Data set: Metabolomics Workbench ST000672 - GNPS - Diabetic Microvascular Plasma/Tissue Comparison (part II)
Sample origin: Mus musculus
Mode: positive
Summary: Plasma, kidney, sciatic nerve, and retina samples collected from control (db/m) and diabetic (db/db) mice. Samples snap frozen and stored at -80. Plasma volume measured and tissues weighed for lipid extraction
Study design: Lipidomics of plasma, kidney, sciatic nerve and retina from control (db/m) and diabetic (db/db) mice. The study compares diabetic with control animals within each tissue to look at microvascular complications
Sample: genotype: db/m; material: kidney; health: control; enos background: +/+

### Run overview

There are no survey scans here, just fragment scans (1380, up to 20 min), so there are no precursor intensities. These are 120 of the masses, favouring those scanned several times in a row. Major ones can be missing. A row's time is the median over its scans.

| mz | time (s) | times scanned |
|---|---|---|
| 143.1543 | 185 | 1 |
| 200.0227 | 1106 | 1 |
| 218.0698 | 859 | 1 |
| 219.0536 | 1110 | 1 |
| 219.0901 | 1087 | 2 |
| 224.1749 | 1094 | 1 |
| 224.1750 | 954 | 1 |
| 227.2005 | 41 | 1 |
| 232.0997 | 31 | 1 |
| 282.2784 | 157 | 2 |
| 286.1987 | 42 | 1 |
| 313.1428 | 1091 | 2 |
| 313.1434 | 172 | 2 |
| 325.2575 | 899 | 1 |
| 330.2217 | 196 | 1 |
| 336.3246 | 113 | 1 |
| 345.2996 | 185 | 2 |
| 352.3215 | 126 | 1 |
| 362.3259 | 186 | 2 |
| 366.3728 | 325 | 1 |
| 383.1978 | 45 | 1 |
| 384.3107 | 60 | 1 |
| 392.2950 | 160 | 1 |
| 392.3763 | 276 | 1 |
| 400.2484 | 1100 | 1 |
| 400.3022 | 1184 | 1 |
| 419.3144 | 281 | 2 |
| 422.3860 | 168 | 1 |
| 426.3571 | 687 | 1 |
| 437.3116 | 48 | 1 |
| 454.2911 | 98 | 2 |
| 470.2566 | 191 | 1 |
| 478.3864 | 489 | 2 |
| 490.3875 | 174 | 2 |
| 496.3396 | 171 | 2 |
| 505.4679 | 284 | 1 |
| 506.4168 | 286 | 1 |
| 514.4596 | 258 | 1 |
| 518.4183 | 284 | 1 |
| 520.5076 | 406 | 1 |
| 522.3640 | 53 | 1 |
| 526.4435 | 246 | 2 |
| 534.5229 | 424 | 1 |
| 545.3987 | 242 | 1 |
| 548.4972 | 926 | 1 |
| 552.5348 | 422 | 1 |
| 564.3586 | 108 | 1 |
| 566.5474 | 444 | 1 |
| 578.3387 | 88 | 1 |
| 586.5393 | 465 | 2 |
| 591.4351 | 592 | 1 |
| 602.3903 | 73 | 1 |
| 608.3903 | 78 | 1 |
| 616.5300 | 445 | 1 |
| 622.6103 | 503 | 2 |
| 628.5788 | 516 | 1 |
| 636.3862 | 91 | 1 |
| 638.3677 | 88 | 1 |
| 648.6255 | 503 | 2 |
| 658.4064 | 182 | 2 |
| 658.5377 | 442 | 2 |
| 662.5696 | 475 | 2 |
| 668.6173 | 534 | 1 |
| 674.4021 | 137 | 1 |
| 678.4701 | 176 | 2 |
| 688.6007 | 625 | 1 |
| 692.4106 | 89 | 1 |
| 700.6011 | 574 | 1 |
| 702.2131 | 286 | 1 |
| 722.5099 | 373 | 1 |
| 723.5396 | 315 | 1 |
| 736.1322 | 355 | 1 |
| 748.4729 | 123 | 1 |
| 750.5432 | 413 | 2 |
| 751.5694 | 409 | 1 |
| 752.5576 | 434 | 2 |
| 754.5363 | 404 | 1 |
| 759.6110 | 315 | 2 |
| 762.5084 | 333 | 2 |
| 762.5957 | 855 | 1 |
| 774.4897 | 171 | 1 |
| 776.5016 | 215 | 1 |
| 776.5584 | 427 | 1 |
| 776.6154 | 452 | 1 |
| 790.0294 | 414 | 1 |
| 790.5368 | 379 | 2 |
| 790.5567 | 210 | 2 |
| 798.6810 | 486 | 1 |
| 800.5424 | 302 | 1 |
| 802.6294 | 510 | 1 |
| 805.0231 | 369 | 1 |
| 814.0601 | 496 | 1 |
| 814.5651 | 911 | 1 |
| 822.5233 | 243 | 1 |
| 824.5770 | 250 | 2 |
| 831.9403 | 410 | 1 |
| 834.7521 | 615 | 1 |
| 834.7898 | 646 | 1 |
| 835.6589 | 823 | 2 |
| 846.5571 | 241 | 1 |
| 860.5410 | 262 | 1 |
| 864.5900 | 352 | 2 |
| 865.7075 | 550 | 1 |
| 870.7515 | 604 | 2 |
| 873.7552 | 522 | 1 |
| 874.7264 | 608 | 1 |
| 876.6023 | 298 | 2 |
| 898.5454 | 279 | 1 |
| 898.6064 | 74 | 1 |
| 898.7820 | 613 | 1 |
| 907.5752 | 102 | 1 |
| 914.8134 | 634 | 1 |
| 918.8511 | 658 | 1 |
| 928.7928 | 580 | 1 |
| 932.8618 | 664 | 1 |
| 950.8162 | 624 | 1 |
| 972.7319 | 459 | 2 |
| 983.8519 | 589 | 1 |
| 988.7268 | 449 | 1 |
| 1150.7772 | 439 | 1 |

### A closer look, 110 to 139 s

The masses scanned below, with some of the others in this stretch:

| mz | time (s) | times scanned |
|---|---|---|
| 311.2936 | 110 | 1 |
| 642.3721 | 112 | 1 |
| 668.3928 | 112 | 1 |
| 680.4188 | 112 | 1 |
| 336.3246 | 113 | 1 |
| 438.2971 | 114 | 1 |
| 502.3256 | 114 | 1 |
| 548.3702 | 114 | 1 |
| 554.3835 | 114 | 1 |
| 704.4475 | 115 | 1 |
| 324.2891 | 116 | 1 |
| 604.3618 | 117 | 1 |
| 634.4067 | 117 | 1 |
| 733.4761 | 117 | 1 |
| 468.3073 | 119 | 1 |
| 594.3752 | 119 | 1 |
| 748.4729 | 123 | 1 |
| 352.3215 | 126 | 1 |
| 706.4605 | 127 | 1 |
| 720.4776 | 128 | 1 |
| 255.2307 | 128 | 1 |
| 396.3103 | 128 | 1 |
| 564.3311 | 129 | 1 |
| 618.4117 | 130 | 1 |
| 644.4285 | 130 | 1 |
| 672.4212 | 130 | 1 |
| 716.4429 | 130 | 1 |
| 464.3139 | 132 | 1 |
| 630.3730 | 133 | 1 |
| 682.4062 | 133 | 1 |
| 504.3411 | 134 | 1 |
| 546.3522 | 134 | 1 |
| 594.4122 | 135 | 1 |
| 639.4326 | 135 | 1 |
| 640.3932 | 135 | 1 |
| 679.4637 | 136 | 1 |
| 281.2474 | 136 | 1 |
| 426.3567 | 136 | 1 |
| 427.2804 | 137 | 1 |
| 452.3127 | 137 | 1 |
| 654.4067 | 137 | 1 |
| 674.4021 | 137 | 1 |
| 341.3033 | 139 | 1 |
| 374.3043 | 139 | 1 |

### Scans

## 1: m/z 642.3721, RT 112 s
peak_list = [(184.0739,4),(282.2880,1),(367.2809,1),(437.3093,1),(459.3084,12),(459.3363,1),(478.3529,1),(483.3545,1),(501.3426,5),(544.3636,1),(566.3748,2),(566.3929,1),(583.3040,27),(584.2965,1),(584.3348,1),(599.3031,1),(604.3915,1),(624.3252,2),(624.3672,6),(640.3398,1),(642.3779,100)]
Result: Ion formula probably C31H58NNaO9P+.
Fragment ions: m/z 583.3040 C28H49NaO9P+ (C3H9N lost); m/z 624.3672 C31H56NNaO8P+ (H2O lost); m/z 642.3779 C31H58NNaO9P+ (precursor)

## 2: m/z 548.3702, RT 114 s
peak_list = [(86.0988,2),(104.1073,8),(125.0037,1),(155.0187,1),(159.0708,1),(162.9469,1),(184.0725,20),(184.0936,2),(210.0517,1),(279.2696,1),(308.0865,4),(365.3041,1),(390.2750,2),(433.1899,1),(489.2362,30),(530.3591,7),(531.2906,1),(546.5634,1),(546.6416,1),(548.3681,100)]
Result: Level 3: LPC 20:2 | C28H54NO7P | [M+H]+. Double-bond position and branching are not determined.
Fragment ions: m/z 104.1073 C5H14NO+; m/z 279.2696 C19H35O+; m/z 390.2750 C20H41NO4P+; m/z 530.3591 C28H53NO6P+ (H2O lost); m/z 548.3681 C28H55NO7P+ (precursor)

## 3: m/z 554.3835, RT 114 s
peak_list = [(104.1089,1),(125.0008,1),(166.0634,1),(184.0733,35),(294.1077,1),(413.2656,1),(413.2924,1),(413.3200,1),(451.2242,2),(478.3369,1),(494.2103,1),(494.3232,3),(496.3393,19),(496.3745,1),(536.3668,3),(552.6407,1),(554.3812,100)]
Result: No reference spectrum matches. Candidate ion formulas, none certain: C27H57NO8P+ 0.16.

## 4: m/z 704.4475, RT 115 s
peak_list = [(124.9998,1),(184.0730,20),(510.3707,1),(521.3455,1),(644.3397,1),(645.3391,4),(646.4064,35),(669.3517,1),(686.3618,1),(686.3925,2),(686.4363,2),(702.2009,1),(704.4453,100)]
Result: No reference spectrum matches. Candidate ion formulas, none certain: C36H67NO10P+ 0.75. The first would be C36H66NO10P as [M+H]+. Under C36H67NO10P+: assigned ions: 686.4363 C36H65NO9P+, 646.4064 C33H61NO9P+.

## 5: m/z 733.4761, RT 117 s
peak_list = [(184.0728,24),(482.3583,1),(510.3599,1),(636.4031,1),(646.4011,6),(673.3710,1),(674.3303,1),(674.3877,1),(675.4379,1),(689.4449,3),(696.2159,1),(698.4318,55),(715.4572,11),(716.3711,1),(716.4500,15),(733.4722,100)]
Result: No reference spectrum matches. Candidate ion formulas, none certain: C44H65N2O7+ 0.24; C36H69N4O9S+ 0.14. Neutral losses: NH3 to 716.4500.

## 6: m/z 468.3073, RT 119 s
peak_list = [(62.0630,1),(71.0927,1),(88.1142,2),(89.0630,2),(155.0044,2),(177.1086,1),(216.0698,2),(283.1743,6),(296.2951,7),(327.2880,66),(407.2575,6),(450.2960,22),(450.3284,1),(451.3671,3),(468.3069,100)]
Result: Level 3: LPE 17:0 | C22H46NO7P | [M+H]+.
Fragment ions: m/z 296.2951 C19H38NO+; m/z 327.2880 C20H39O3+; m/z 407.2575 C20H40O6P+ (C2H7NO lost); m/z 450.2960 C22H45NO6P+ (H2O lost); m/z 468.3069 C22H47NO7P+ (precursor)

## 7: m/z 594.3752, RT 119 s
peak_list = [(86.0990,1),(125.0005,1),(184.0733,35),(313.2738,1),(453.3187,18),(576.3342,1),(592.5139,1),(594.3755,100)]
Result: Likely the lipid PC 21:1;O (C29H56NO9P, [M+H]+). Estimated probability 0.70.

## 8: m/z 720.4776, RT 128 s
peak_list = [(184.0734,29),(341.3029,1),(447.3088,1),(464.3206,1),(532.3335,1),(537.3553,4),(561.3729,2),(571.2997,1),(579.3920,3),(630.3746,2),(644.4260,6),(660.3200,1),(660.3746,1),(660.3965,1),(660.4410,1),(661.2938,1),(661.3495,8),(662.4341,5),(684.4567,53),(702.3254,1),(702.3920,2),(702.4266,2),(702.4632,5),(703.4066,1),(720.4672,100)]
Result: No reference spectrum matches. Candidate ion formulas, none certain: C39H66N3O9+ 0.27. Neutral losses: 2 H2O to 684.4567.

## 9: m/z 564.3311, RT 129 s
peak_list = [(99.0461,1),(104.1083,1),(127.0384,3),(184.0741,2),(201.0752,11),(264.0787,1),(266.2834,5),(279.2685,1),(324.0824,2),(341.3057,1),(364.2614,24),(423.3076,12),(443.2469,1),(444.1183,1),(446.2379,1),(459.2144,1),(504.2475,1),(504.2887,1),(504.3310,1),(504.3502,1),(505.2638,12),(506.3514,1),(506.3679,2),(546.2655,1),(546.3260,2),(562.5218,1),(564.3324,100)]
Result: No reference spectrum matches. Candidate ion formulas, none certain: C31H50NO6S+ 0.10.

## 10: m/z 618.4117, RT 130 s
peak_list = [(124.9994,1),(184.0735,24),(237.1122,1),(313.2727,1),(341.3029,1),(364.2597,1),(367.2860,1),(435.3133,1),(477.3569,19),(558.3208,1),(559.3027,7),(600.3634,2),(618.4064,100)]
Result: [M+H]+ of PC 24:2, C32H60NO8P (rule-based lipid annotation).
Fragment ions: m/z 313.2727 C19H37O3+; m/z 367.2860 C22H39O4+; m/z 477.3569 C29H49O5+; m/z 618.4064 C32H61NO8P+ (precursor)

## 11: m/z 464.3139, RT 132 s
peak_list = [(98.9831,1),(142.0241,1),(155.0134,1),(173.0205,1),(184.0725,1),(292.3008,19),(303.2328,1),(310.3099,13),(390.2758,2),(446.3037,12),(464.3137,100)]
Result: [M+H]+ of LPE O-18:2, C23H46NO6P. Estimated probability 0.94.
Fragment ions: m/z 292.3008 C20H38N+; m/z 303.2328 C20H31O2+; m/z 310.3099 C20H40NO+; m/z 390.2758 C20H41NO4P+ (C3H6O2 lost); m/z 446.3037 C23H45NO5P+ (H2O lost); m/z 464.3137 C23H47NO6P+ (precursor)

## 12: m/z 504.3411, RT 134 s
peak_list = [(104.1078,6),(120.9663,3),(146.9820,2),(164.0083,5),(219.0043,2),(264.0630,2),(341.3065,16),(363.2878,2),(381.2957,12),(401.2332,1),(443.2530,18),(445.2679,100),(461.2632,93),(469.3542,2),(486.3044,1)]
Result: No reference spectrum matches. No confident formula. Neutral losses: C3H9N to 445.2679. Small ions: 104.1078 C5H14NO+.

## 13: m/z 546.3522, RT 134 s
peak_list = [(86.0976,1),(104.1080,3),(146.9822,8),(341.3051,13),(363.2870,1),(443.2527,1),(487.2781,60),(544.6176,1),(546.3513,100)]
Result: LPC 18:0, C26H54NO7P, [M+Na]+ (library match). Branching and the place of the chain on the backbone are not determined. Class: lysophosphatidylcholine.
Fragment ions: m/z 104.1080 C5H14NO+; m/z 146.9822 C2H5NaO4P+; m/z 341.3051 C21H41O3+; m/z 443.2527 C21H41NaO6P+; m/z 487.2781 C23H45NaO7P+ (C3H9N lost); m/z 546.3513 C26H54NNaO7P+ (precursor)

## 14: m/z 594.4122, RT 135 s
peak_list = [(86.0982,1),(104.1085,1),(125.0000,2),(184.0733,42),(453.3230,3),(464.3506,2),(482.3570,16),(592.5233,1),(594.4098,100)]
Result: Likely formula C30H60NO8P ([M+H]+, ion C30H61NO8P+). Estimated probability 0.96. Likely class: Glycerophospholipids.
Fragment ions: m/z 125.0000 C2H6O4P+; m/z 464.3506 C24H51NO5P+; m/z 594.4098 C30H61NO8P+ (precursor)

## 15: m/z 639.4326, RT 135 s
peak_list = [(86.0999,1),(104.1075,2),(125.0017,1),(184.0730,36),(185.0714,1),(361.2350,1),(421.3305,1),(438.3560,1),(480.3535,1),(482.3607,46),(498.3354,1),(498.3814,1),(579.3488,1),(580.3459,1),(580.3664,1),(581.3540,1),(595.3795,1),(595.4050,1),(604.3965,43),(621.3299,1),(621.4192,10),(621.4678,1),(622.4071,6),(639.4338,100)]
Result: Ion formula probably C31H64N2O9P+.
Fragment ions: m/z 482.3607 C24H53NO6P+; m/z 604.3965 C31H59NO8P+ (H2O + NH3 lost); m/z 622.4071 C31H61NO9P+ (NH3 lost); m/z 639.4338 C31H64N2O9P+ (precursor)

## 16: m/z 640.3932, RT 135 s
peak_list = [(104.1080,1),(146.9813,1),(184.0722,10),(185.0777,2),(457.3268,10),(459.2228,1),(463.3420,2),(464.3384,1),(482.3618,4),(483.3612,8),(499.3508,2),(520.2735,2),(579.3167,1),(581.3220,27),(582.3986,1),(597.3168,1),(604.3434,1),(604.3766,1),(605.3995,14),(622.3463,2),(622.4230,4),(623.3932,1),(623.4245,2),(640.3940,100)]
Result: [M+Na]+ of PC 24:2, C32H60NO8P. Estimated probability 0.91.
Fragment ions: m/z 146.9813 C2H5NaO4P+; m/z 483.3612 C28H52O4P+; m/z 581.3220 C29H51NaO8P+ (C3H9N lost); m/z 640.3940 C32H60NNaO8P+ (precursor)

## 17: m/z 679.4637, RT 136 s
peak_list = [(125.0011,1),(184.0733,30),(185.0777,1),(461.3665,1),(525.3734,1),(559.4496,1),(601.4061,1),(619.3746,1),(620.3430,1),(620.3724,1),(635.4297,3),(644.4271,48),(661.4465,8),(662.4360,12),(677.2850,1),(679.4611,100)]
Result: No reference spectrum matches. Candidate ion formulas, none certain: C39H64N2NaO6+ 0.23. Neutral losses: H2O + NH3 to 644.4271.

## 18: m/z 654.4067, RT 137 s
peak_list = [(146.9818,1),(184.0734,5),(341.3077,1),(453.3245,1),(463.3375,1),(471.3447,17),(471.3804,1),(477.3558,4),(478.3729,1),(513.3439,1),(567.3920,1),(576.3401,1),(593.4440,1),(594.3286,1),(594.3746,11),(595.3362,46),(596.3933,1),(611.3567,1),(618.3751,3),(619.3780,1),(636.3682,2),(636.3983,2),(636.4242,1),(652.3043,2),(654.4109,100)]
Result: Likely formula C33H62NO8P ([M+Na]+, ion C33H62NNaO8P+). Estimated probability 0.78. Likely class: Glycerophospholipids.
Fragment ions: m/z 595.3362 C30H53NaO8P+ (C3H9N lost); m/z 636.3983 C33H60NNaO7P+ (H2O lost); m/z 654.4109 C33H62NNaO8P+ (precursor)

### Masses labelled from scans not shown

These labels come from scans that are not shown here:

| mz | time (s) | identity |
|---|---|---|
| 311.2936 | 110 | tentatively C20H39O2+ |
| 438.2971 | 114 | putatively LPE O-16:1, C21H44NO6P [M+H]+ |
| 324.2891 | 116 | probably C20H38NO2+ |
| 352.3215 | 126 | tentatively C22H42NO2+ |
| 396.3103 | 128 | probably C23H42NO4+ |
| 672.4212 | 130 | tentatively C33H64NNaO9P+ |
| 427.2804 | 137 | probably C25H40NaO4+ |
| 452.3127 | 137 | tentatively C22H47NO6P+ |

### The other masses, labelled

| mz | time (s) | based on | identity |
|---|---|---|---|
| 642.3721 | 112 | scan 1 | tentatively C31H58NNaO9P+ |
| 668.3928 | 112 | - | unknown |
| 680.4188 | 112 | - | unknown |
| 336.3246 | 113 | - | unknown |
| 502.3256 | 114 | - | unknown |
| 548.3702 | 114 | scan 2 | LPC 20:2, C28H54NO7P [M+H]+ |
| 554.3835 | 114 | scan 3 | unknown |
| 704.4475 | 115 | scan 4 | unknown |
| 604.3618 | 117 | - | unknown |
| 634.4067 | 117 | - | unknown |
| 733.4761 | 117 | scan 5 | unknown |
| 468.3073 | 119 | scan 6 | LPE 17:0, C22H46NO7P [M+H]+ |
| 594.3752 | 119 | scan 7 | likely PC 21:1;O, C29H56NO9P [M+H]+ |
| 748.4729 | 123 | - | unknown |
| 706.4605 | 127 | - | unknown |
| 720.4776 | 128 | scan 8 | unknown |
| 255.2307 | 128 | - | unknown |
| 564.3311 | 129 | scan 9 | unknown |
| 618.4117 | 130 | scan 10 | PC 24:2, C32H60NO8P [M+H]+ |
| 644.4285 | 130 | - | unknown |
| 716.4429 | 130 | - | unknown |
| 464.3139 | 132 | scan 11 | LPE O-18:2, C23H46NO6P [M+H]+ |
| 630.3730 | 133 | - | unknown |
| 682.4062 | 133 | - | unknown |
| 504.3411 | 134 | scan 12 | unknown |
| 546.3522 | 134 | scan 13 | putatively LPC 18:0, C26H54NO7P [M+Na]+ |
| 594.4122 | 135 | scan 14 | probably C30H60NO8P [M+H]+ |
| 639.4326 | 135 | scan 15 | tentatively C31H64N2O9P+ |
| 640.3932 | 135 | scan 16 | PC 24:2, C32H60NO8P [M+Na]+ |
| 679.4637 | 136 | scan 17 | unknown |
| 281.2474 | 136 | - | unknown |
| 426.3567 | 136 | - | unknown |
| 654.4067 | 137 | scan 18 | probably C33H62NO8P [M+Na]+ |
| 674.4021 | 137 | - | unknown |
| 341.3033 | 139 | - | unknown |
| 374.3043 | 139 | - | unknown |